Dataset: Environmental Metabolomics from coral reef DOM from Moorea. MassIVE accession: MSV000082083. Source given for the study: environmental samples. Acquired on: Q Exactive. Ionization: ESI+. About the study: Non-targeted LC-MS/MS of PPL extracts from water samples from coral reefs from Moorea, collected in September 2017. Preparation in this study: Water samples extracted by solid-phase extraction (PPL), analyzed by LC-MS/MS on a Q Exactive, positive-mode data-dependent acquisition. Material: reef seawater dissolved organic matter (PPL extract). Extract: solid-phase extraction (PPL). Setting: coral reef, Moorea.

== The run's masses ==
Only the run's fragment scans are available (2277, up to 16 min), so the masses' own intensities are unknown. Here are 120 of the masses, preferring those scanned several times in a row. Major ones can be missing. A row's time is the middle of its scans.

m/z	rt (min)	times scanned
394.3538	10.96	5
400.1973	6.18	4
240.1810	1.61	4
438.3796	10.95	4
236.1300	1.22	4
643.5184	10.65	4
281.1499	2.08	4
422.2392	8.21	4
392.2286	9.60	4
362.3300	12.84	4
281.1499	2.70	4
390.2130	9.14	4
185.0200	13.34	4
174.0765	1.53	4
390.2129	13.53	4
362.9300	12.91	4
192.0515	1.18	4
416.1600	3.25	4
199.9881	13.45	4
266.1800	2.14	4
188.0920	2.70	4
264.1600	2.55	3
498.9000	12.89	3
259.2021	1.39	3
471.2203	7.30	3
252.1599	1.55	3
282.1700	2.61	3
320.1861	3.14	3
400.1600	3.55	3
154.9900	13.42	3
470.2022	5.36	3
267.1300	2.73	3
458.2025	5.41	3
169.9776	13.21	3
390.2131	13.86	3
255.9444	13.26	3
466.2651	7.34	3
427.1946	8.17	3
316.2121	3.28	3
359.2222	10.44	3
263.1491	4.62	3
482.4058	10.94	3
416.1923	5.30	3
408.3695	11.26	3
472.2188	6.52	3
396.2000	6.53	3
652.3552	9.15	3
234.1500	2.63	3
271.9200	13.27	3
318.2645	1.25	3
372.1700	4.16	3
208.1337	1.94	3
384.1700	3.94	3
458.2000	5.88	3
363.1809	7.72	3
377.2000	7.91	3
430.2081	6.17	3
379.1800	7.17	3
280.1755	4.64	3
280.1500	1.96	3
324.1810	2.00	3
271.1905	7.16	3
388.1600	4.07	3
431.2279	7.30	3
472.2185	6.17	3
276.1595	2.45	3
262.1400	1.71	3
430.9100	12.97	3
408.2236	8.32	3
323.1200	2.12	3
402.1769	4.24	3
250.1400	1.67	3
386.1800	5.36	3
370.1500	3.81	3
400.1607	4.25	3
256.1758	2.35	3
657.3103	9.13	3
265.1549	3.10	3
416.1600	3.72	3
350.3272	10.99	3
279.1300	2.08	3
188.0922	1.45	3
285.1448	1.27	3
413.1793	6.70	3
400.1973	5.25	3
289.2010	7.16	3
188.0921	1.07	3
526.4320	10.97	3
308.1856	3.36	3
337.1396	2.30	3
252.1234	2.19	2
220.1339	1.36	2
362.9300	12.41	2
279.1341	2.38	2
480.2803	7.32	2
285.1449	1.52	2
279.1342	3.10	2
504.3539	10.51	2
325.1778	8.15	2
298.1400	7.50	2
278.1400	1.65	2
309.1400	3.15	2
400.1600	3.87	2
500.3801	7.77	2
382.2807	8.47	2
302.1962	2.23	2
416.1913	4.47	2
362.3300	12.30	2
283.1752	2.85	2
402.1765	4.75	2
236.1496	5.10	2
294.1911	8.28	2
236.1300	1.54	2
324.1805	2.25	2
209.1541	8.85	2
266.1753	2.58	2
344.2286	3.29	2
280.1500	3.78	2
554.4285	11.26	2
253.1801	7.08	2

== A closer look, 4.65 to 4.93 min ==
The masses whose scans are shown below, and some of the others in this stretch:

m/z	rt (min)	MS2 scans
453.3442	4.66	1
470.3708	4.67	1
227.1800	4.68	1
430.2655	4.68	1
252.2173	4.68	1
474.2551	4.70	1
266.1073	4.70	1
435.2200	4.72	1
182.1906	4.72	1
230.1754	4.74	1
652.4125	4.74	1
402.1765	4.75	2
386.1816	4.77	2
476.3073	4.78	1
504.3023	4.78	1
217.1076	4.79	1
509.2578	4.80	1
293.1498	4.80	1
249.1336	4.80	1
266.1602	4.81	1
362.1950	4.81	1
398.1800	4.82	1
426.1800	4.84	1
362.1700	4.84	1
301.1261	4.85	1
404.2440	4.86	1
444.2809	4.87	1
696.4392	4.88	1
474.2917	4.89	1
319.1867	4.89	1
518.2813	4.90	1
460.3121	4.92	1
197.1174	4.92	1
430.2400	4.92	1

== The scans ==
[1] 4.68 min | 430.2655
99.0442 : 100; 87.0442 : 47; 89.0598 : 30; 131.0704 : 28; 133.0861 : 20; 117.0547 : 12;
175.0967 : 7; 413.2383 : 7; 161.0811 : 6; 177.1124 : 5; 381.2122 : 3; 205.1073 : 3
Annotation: [M+NH4]+ of C18H36O10; a weak lead is COC(=O)CCOCCOCCOCCOCCOCCOCCOCCO or something close to it.
Ranked candidates for C18H36O10 [M+NH4]+:
COC(=O)CCOCCOCCOCCOCCOCCOCCOCCO (0.27)
not listed (0.73)
Peaks:
87.0442: C4H7O2+
89.0598: C4H9O2+
99.0442: C5H7O2+
117.0547: C5H9O3+
131.0704: C6H11O3+
133.0861: C6H13O3+
161.0811: C7H13O4+
175.0967: C8H15O4+
177.1124: C8H17O4+
413.2383: C18H37O10+ (NH3 lost)

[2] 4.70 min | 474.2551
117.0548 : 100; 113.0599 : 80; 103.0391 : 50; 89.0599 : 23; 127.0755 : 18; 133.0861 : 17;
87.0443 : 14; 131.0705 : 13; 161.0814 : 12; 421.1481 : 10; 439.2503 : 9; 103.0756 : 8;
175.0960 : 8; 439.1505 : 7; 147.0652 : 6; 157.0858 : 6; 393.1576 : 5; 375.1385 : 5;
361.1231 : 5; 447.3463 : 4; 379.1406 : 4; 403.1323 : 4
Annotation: [M+NH4]+ of C19H36O12; a weak lead is COC(=O)COCCOCCOCCOCCOCCOCCOCCOCC(=O)O or something close to it. Class: Carboxylic acids and derivatives.
Ranked candidates for C19H36O12 [M+NH4]+:
COC(=O)COCCOCCOCCOCCOCCOCCOCCOCC(=O)O (0.21)
not listed (0.79)
Peaks:
87.0443: C4H7O2+
89.0599: C4H9O2+
103.0391: C4H7O3+
103.0756: C5H11O2+
113.0599: C6H9O2+
117.0548: C5H9O3+
127.0755: C7H11O2+
131.0705: C6H11O3+
133.0861: C6H13O3+
147.0652: C6H11O4+
157.0858: C8H13O3+
161.0814: C7H13O4+
175.0960: C8H15O4+

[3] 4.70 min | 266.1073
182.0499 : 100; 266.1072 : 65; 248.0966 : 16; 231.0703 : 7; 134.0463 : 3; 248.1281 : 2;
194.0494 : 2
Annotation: Likely CSc1nc(NCC=C(C)CO)c2[nH]cnc2n1 (C11H15N5OS, [M+H]+). Class: Imidazopyrimidines.
Ranked candidates for C11H15N5OS [M+H]+:
CSc1nc(NCC=C(C)CO)c2[nH]cnc2n1 (0.80)
not listed (0.20)
Peaks:
182.0499: C6H8N5S+ (piece *Nc1nc(SC)nc2nc[nH]c12)
231.0703: C11H11N4S+ (H2O + NH3 lost)
248.0966: C11H14N5S+ (H2O lost)
266.1072: precursor

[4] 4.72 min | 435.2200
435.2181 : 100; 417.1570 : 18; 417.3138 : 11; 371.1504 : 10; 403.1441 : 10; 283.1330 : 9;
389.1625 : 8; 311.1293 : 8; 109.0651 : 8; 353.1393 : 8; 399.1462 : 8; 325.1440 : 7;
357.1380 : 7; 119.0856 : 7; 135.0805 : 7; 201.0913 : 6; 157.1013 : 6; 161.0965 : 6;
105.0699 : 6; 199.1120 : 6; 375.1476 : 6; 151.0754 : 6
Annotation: Comes out with scan 1, and together they fit one molecule, C18H36O10, as [M+NH4]+ there and [M+Na]+ here. Going by this scan only: Small ions: 157.1013 C12H13+, 135.0805 C9H11O+, 119.0856 C9H11+, 109.0651 C7H9O+, 105.0699 C8H9+. No confident formula. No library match.

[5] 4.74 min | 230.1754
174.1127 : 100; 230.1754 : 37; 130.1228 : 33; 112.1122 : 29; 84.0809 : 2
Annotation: Likely Icaridin, CCC(C)OC(=O)N1CCCCC1CCO (C12H23NO3, [M+H]+). Class: Piperidines.
Ranked candidates for C12H23NO3 [M+H]+:
Icaridin, CCC(C)OC(=O)N1CCCCC1CCO (0.81)
not listed (0.19)
Peaks:
112.1122: C7H14N+ (C5H10O3 lost)
130.1228: C7H16NO+ (piece *N1CCCCC1CCO)
174.1127: C8H16NO3+ (piece *OC(=O)N1CCCCC1CCO)
230.1754: precursor

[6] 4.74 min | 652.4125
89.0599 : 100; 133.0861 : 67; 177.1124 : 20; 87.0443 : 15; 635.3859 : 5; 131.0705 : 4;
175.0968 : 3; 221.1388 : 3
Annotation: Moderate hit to HO-PEG14-OH, OCCOCCOCCOCCOCCOCCOCCOCCOCCOCCOCCOCCOCCOCCO; C28H58O15 as [M+NH4]+. The formula is firmer than the structure.
Peaks:
87.0443: C4H7O2+
89.0599: C4H9O2+
131.0705: C6H11O3+
133.0861: C6H13O3+
175.0968: C8H15O4+
177.1124: C8H17O4+
221.1388: C10H21O5+
635.3859: C28H59O15+ (NH3 lost)

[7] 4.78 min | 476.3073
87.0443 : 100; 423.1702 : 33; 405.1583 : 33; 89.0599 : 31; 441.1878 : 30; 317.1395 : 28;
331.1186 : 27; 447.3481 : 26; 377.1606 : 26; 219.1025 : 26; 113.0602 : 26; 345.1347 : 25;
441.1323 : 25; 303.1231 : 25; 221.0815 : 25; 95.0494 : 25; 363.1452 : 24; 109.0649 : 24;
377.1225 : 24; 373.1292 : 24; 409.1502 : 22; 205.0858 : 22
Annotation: Likely decaethylene glycol, OCCOCCOCCOCCOCCOCCOCCOCCOCCOCCO or a close isomer (C20H42O11, [M+NH4]+). Much of the strong signal is not assigned to this ion.

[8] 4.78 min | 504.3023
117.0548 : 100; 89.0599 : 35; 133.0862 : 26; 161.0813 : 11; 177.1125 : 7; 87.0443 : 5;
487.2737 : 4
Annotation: Likely COC(=O)COCCOCCOCCOCCOCCOCCOCCOCCOCCO (C21H42O12, [M+NH4]+). Class: Carboxylic acids and derivatives.
Ranked candidates for C21H42O12 [M+NH4]+:
COC(=O)COCCOCCOCCOCCOCCOCCOCCOCCOCCO (0.78)
not listed (0.22)
Peaks:
87.0443: C4H7O2+
89.0599: C4H9O2+ (piece *CCOCCO)
117.0548: C5H9O3+
133.0862: C6H13O3+ (piece *CCOCCOCCO)
161.0813: C7H13O4+
177.1125: C8H17O4+ (piece *CCOCCOCCOCCO)

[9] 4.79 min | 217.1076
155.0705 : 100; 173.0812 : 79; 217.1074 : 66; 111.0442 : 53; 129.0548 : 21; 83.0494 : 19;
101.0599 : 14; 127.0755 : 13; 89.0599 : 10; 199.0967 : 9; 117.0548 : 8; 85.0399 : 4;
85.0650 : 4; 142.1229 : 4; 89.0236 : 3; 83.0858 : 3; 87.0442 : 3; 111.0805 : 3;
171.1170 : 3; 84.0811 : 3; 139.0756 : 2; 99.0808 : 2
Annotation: Composition C10H17O5+; not identified further. May be an in-source fragment.
Peaks:
83.0494: C5H7O+ (C5H10O4 lost)
89.0599: C4H9O2+ (C6H8O3 lost)
101.0599: C5H9O2+ (C5H8O3 lost)
111.0442: C6H7O2+ (C4H10O3 lost)
117.0548: C5H9O3+ (C5H8O2 lost)
127.0755: C7H11O2+ (C3H6O3 lost)
129.0548: C6H9O3+ (C4H8O2 lost)
155.0705: C8H11O3+ (C2H6O2 lost)
173.0812: C8H13O4+ (C2H4O lost)
199.0967: C10H15O4+ (H2O lost)
217.1074: precursor

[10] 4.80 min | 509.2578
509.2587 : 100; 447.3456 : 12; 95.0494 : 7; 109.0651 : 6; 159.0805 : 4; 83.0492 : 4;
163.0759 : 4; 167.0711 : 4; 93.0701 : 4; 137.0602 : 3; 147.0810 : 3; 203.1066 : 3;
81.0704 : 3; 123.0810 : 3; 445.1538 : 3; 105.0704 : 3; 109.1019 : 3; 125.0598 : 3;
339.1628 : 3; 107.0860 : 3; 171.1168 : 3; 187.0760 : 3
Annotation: Appears at about the same time as scan 8, and together they fit one molecule, C21H42O12, as [M+NH4]+ there and [M+Na]+ here. That would make the ion C21H42NaO12+.
Peaks:
81.0704: C6H9+
83.0492: C5H7O+
93.0701: C7H9+
95.0494: C6H7O+
105.0704: C8H9+
107.0860: C8H11+
109.0651: C7H9O+
109.1019: C8H13+
123.0810: C8H11O+
125.0598: C7H9O2+
137.0602: C8H9O2+
147.0810: C10H11O+
159.0805: C11H11O+
163.0759: C10H11O2+
167.0711: C9H11O3+
171.1168: C13H15+
187.0760: C12H11O2+
203.1066: C13H15O2+
509.2587: precursor

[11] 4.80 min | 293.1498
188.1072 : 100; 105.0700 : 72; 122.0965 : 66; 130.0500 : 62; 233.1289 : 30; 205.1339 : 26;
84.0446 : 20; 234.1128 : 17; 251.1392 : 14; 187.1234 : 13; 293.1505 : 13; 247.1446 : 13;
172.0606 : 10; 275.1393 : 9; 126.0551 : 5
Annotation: Likely 2-acetamido-5-oxo-5-(2-phenylethylamino)pentanoic acid, CC(=O)NC(CCC(=O)NCCc1ccccc1)C(=O)O (C15H20N2O4, [M+H]+). Class: Carboxylic acids and derivatives.
Ranked candidates for C15H20N2O4 [M+H]+:
2-acetamido-5-oxo-5-(2-phenylethylamino)pentanoic acid, CC(=O)NC(CCC(=O)NCCc1ccccc1)C(=O)O (0.70)
not listed (0.30)
Peaks:
84.0446: C4H6NO+
105.0700: C8H9+ (piece *CCc1ccccc1)
122.0965: C8H12N+ (piece *NCCc1ccccc1)
126.0551: C6H8NO2+ (C9H13NO2 lost)
130.0500: C5H8NO3+ (piece *CC(NC(C)=O)C(=O)O)
172.0606: C7H10NO4+ (piece *C(=O)CCC(NC(C)=O)C(=O)O)
187.1234: C12H15N2+ (C3H6O4 lost)
188.1072: C12H14NO+ (C3H7NO3 lost)
205.1339: C12H17N2O+ (C3H4O3 lost)
233.1289: C13H17N2O2+ (C2H4O2 lost)
234.1128: C13H16NO3+ (piece *C(CCC(=O)NCCc1ccccc1)C(=O)O)
247.1446: C14H19N2O2+ (CH2O2 lost)
251.1392: C13H19N2O3+ (C2H2O lost)
275.1393: C15H19N2O3+ (H2O lost)
293.1505: precursor

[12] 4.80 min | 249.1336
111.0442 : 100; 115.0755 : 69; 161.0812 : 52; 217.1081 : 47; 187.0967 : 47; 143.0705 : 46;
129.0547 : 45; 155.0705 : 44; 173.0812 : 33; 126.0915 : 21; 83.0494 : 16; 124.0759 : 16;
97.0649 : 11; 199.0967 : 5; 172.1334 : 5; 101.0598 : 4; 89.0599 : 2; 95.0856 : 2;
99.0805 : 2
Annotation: Ion C11H21O6+, likely [M+H]+ of C11H20O6; structure open.
Ranked candidates for C11H20O6 [M+H]+:
6-O-[2-(2-hydroxyethoxy)ethyl] 1-O-methyl hexanedioate, COC(=O)CCCCC(=O)OCCOCCO (in silico) (0.13)
O=C(O)CCCCCC(=O)OCCOCCO (in silico) (0.04)
not listed (0.83)
Peaks:
83.0494: C5H7O+ (C6H14O5 lost)
97.0649: C6H9O+ (C5H12O5 lost)
111.0442: C6H7O2+
115.0755: C6H11O2+ (C5H10O4 lost)
129.0547: C6H9O3+ (C5H12O3 lost)
143.0705: C7H11O3+ (C4H10O3 lost)
155.0705: C8H11O3+
161.0812: C7H13O4+ (C4H8O2 lost)
173.0812: C8H13O4+ (C3H8O2 lost)
187.0967: C9H15O4+ (C2H6O2 lost)
199.0967: C10H15O4+
217.1081: C10H17O5+ (CH4O lost)

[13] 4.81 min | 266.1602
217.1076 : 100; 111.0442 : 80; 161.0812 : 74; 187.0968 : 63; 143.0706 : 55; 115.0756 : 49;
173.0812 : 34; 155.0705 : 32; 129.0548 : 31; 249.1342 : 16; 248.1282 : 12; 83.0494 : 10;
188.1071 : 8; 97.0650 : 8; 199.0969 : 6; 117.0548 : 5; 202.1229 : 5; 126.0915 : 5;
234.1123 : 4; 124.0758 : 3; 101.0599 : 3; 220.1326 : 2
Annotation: Comes out with scan 12, and the two masses fit one molecule, C11H20O6, as [M+H]+ there and [M+NH4]+ here. So this ion is probably C11H24NO6+.
Ranked candidates for C11H20O6 [M+NH4]+:
6-O-[2-(2-hydroxyethoxy)ethyl] 1-O-methyl hexanedioate, COC(=O)CCCCC(=O)OCCOCCO (in silico) (0.15)
O=C(O)CCCCCC(=O)OCCOCCO (in silico) (0.03)
not listed (0.82)
Peaks:
83.0494: C5H7O+
97.0650: C6H9O+
111.0442: C6H7O2+
115.0756: C6H11O2+ (C5H13NO4 lost)
117.0548: C5H9O3+ (C6H15NO3 lost)
129.0548: C6H9O3+
143.0706: C7H11O3+
155.0705: C8H11O3+
161.0812: C7H13O4+ (C4H11NO2 lost)
173.0812: C8H13O4+
187.0968: C9H15O4+
199.0969: C10H15O4+
217.1076: C10H17O5+
249.1342: C11H21O6+ (NH3 lost)

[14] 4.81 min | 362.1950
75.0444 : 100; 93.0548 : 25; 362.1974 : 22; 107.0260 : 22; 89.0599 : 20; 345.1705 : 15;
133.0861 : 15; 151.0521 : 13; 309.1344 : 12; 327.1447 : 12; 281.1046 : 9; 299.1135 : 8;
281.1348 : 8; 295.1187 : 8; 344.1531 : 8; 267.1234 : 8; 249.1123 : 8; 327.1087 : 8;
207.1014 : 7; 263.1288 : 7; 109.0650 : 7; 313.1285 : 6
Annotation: Tentative composition C20H28NO5+.
Peaks:
75.0444: C3H7O2+
93.0548: C3H9O3+
109.0650: C7H9O+
207.1014: C12H15O3+ (C8H13NO2 lost)
249.1123: C14H17O4+ (C6H11NO lost)
263.1288: C15H19O4+ (C5H9NO lost)
267.1234: C14H19O5+ (C6H9N lost)
345.1705: C20H25O5+ (NH3 lost)
362.1974: precursor

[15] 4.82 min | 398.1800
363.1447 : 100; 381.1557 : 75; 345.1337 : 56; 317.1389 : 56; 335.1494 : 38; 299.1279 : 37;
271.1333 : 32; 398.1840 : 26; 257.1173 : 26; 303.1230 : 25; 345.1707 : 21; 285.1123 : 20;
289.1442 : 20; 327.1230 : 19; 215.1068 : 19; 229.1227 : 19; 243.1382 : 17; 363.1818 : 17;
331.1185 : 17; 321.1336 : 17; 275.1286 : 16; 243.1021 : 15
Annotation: Ion C19H28NO8+, likely [M+NH4]+ of C19H24O8; structure open.
Peaks:
215.1068: C14H15O2+ (C5H13NO6 lost)
229.1227: C15H17O2+ (C4H11NO6 lost)
243.1382: C16H19O2+ (C3H9NO6 lost)
257.1173: C16H17O3+
271.1333: C17H19O3+
275.1286: C16H19O4+ (C3H9NO4 lost)
285.1123: C17H17O4+
289.1442: C17H21O4+ (C2H7NO4 lost)
299.1279: C18H19O4+
303.1230: C17H19O5+
317.1389: C18H21O5+
321.1336: C17H21O6+ (C2H7NO2 lost)
327.1230: C19H19O5+
331.1185: C18H19O6+
335.1494: C18H23O6+ (CH5NO2 lost)
345.1337: C19H21O6+ (2 H2O + NH3 lost)
363.1447: C19H23O7+ (H2O + NH3 lost)
381.1557: C19H25O8+ (NH3 lost)
398.1840: precursor

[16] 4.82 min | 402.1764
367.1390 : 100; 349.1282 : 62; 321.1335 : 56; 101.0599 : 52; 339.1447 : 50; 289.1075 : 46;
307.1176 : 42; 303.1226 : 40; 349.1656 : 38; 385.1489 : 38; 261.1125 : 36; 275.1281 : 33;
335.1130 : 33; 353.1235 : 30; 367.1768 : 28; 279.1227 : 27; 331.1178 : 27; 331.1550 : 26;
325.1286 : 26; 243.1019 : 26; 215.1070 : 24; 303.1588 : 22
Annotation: Ion C18H28NO9+, likely [M+NH4]+ of C18H24O9; structure open.
Peaks:
101.0599: C5H9O2+
215.1070: C14H15O2+
243.1019: C15H15O3+
261.1125: C15H17O4+
275.1281: C16H19O4+
279.1227: C15H19O5+ (C3H9NO4 lost)
289.1075: C16H17O5+
303.1226: C17H19O5+
307.1176: C16H19O6+
321.1335: C17H21O6+
325.1286: C16H21O7+ (C2H7NO2 lost)
331.1178: C18H19O6+
335.1130: C17H19O7+
339.1447: C17H23O7+ (CH5NO2 lost)
349.1282: C18H21O7+ (2 H2O + NH3 lost)
353.1235: C17H21O8+
367.1390: C18H23O8+ (H2O + NH3 lost)
385.1489: C18H25O9+ (NH3 lost)

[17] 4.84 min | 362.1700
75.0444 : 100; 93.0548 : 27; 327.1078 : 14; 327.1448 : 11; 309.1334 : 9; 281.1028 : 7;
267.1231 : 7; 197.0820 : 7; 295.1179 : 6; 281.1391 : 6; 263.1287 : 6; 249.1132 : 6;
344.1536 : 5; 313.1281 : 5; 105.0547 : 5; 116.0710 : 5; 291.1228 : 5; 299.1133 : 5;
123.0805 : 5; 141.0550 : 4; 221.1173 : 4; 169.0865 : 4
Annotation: Small ions: 116.0710 C5H10NO2+, 105.0547 C4H9O3+, 93.0548 C3H9O3+, 75.0444 C3H7O2+. No confident formula. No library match.

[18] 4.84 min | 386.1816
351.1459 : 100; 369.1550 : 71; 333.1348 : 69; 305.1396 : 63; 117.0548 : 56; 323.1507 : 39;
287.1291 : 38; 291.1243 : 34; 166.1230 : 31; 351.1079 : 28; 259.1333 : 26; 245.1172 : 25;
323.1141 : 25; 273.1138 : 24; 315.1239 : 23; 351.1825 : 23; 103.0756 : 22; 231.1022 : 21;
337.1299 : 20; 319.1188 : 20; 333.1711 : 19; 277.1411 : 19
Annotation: Composition C18H28NO8+; not identified further.
Peaks:
103.0756: C5H11O2+
117.0548: C5H9O3+
166.1230: C10H16NO+
245.1172: C15H17O3+
259.1333: C16H19O3+
273.1138: C16H17O4+
287.1291: C17H19O4+
291.1243: C16H19O5+
305.1396: C17H21O5+
315.1239: C18H19O5+
319.1188: C17H19O6+
323.1141: C16H19O7+
323.1507: C17H23O6+ (CH5NO2 lost)
333.1348: C18H21O6+ (2 H2O + NH3 lost)
337.1299: C17H21O7+
351.1459: C18H23O7+ (H2O + NH3 lost)
369.1550: C18H25O8+ (NH3 lost)

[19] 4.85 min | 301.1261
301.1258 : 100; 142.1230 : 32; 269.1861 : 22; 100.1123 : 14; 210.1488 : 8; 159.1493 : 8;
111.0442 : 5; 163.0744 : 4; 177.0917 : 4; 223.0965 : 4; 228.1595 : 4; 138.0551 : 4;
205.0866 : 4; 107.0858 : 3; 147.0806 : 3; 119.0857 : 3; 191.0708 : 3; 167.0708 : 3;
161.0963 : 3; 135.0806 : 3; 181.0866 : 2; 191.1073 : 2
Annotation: Small ions: 142.1230 C8H16NO+, 138.0551 C7H8NO2+, 135.0806 C9H11O+, 119.0857 C9H11+, 111.0442 C6H7O2+, 107.0858 C8H11+, 100.1123 C6H14N+. No confident formula. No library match.

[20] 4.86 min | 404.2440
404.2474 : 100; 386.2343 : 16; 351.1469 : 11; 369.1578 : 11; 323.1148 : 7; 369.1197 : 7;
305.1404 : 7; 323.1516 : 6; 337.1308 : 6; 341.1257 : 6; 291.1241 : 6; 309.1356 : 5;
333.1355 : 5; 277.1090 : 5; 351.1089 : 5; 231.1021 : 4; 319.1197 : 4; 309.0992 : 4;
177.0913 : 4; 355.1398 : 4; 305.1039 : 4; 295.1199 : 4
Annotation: Precursor loses H2O to 386.2343. No confident formula. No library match.

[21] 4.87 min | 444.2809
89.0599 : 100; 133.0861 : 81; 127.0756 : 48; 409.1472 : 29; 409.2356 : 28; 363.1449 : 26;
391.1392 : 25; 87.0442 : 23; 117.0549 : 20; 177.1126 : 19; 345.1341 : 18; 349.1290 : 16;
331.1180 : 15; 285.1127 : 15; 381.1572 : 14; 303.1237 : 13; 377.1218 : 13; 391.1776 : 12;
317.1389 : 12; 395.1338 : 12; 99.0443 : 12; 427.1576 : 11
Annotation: Ion C19H42NO10+, likely [M+NH4]+ of C19H38O10; structure open.
Ranked candidates for C19H38O10 [M+NH4]+:
CCOC(=O)CCOCCOCCOCCOCCOCCOCCOCCO (0.23)
OCCOCCOCCOCC1COCCOCCOCCOCCOCCO1 (0.03)
not listed (0.74)
Peaks:
87.0442: C4H7O2+
89.0599: C4H9O2+
99.0443: C5H7O2+
117.0549: C5H9O3+
127.0756: C7H11O2+
133.0861: C6H13O3+
177.1126: C8H17O4+

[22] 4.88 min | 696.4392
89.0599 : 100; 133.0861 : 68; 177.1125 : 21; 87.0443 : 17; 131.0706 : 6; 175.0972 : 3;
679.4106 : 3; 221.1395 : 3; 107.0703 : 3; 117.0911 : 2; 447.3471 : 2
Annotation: Likely HO-PEG15-OH, OCCOCCOCCOCCOCCOCCOCCOCCOCCOCCOCCOCCOCCOCCOCCO (C30H62O16, [M+NH4]+).
Ranked candidates for C30H62O16 [M+NH4]+:
HO-PEG15-OH, OCCOCCOCCOCCOCCOCCOCCOCCOCCOCCOCCOCCOCCOCCOCCO (0.89)
not listed (0.11)
Peaks:
87.0443: C4H7O2+
89.0599: C4H9O2+ (piece *CCOCCO)
131.0706: C6H11O3+
133.0861: C6H13O3+ (piece *CCOCCOCCO)
177.1125: C8H17O4+ (piece *CCOCCOCCOCCO)

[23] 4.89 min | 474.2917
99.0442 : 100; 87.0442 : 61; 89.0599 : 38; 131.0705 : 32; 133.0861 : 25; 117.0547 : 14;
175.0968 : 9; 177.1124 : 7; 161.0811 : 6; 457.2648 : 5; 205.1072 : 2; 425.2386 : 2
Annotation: Ion C20H44NO11+, likely [M+NH4]+ of C20H40O11; structure open.
Ranked candidates for C20H40O11 [M+NH4]+:
COC(=O)CCOCCOCCOCCOCCOCCOCCOCCOCCO (0.45)
not listed (0.55)
Peaks:
87.0442: C4H7O2+
89.0599: C4H9O2+
99.0442: C5H7O2+
117.0547: C5H9O3+
131.0705: C6H11O3+
133.0861: C6H13O3+
161.0811: C7H13O4+
175.0968: C8H15O4+
177.1124: C8H17O4+
457.2648: C20H41O11+ (NH3 lost)

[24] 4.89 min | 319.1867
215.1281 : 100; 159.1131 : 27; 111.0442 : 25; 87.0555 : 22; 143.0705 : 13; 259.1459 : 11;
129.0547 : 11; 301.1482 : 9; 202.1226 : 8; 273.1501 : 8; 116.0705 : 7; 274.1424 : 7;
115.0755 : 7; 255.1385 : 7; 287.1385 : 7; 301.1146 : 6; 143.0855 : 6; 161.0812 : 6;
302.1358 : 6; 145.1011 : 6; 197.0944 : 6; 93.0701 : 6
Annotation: Small ions: 161.0812 C7H13O4+, 159.1131 C7H15N2O2+, 143.0705 C7H11O3+, 129.0547 C6H9O3+, 116.0705 C5H10NO2+, 115.0755 C6H11O2+, 111.0442 C6H7O2+, 93.0701 C7H9+, 87.0555 C3H7N2O+. Tentative formulas, best first: C14H27N2O6+, score 0.37. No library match.

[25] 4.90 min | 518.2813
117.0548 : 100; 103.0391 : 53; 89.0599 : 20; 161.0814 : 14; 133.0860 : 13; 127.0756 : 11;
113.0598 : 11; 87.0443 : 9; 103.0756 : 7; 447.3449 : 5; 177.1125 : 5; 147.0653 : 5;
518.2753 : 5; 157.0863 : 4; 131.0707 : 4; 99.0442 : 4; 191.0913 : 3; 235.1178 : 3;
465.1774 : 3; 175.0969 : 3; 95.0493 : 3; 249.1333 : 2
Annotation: [M+NH4]+ of C21H40O13; best candidate, uncertain: COC(=O)COCCOCCOCCOCCOCCOCCOCCOCCOCC(=O)O. Class: Carboxylic acids and derivatives.
Ranked candidates for C21H40O13 [M+NH4]+:
COC(=O)COCCOCCOCCOCCOCCOCCOCCOCCOCC(=O)O (0.65)
not listed (0.35)
Peaks:
87.0443: C4H7O2+
89.0599: C4H9O2+
103.0391: C4H7O3+
103.0756: C5H11O2+
113.0598: C6H9O2+
117.0548: C5H9O3+
127.0756: C7H11O2+
131.0707: C6H11O3+
133.0860: C6H13O3+
147.0653: C6H11O4+
157.0863: C8H13O3+
161.0814: C7H13O4+
177.1125: C8H17O4+

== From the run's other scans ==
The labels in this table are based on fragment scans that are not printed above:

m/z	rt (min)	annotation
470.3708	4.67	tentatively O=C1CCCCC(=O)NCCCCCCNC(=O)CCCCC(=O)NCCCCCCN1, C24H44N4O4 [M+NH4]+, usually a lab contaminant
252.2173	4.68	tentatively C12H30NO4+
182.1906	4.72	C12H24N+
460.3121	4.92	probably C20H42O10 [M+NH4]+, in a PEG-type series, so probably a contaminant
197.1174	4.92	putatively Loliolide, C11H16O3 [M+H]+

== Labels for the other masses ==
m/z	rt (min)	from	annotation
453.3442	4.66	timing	probably [M+H]+ of the molecule that gives 470.3708 (tentatively O=C1CCCCC(=O)NCCCCCCNC(=O)CCCCC(=O)NCCCCCCN1), usually a lab contaminant
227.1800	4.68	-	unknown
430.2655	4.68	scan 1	tentatively COC(=O)CCOCCOCCOCCOCCOCCOCCOCCO or an isomer, C18H36O10 [M+NH4]+, usually a lab contaminant
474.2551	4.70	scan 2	tentatively COC(=O)COCCOCCOCCOCCOCCOCCOCCOCC(=O)O or an isomer, C19H36O12 [M+NH4]+, usually a lab contaminant
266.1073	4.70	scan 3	likely CSc1nc(NCC=C(C)CO)c2[nH]cnc2n1, C11H15N5OS [M+H]+
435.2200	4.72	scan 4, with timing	probably [M+Na]+ of the molecule that gives 430.2655 (tentatively COC(=O)CCOCCOCCOCCOCCOCCOCCOCCO or an isomer), usually a lab contaminant
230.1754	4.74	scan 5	likely Icaridin, C12H23NO3 [M+H]+
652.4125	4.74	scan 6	tentatively HO-PEG14-OH or an isomer, C28H58O15 [M+NH4]+, usually a lab contaminant
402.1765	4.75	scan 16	probably C18H24O9 [M+NH4]+
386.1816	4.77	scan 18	C18H28NO8+
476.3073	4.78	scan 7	likely decaethylene glycol or an isomer, C20H42O11 [M+NH4]+ (the spectrum may be mixed), usually a lab contaminant
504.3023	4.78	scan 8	likely COC(=O)COCCOCCOCCOCCOCCOCCOCCOCCOCCO, C21H42O12 [M+NH4]+, usually a lab contaminant
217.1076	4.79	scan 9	C10H17O5+
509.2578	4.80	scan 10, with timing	probably [M+Na]+ of the molecule that gives 504.3023 (likely COC(=O)COCCOCCOCCOCCOCCOCCOCCOCCOCCO), usually a lab contaminant
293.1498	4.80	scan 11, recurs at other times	likely 2-acetamido-5-oxo-5-(2-phenylethylamino)pentanoic acid, C15H20N2O4 [M+H]+ (perhaps background, or a peak's tail)
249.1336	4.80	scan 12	probably C11H20O6 [M+H]+
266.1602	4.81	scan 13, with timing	probably [M+NH4]+ of the molecule that gives 249.1336 (C11H20O6)
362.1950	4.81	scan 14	tentatively C20H28NO5+
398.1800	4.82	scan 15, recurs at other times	probably C19H24O8 [M+NH4]+ (perhaps background, or a peak's tail)
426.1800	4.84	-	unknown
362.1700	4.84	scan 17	unknown
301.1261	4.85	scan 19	unknown
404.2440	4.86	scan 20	unknown
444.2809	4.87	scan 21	probably C19H38O10 [M+NH4]+, in a PEG-type series, so probably a contaminant
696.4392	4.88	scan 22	likely HO-PEG15-OH, C30H62O16 [M+NH4]+, usually a lab contaminant
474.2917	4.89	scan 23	probably C20H40O11 [M+NH4]+, in a PEG-type series, so probably a contaminant
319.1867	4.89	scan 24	unknown
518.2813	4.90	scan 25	tentatively COC(=O)COCCOCCOCCOCCOCCOCCOCCOCCOCC(=O)O, C21H40O13 [M+NH4]+, usually a lab contaminant
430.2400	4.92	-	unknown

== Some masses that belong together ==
- At 4.67 min, 2 masses probably come from one molecule, tentatively O=C1CCCCC(=O)NCCCCCCNC(=O)CCCCC(=O)NCCCCCCN1 (C24H44N4O4), usually a lab contaminant: 470.3708 [M+NH4]+ and 453.3442 [M+H]+.
- At 4.68 min, 2 masses probably come from one molecule, tentatively COC(=O)CCOCCOCCOCCOCCOCCOCCOCCO or an isomer (C18H36O10), usually a lab contaminant: 430.2655 [M+NH4]+ and 435.2200 [M+Na]+.
- At 4.78 min, 2 masses probably come from one molecule, likely COC(=O)COCCOCCOCCOCCOCCOCCOCCOCCOCCO (C21H42O12), usually a lab contaminant: 504.3023 [M+NH4]+ and 509.2578 [M+Na]+.
- At 4.80 min, 2 masses probably come from one molecule, C11H20O6: 249.1336 [M+H]+ and 266.1602 [M+NH4]+.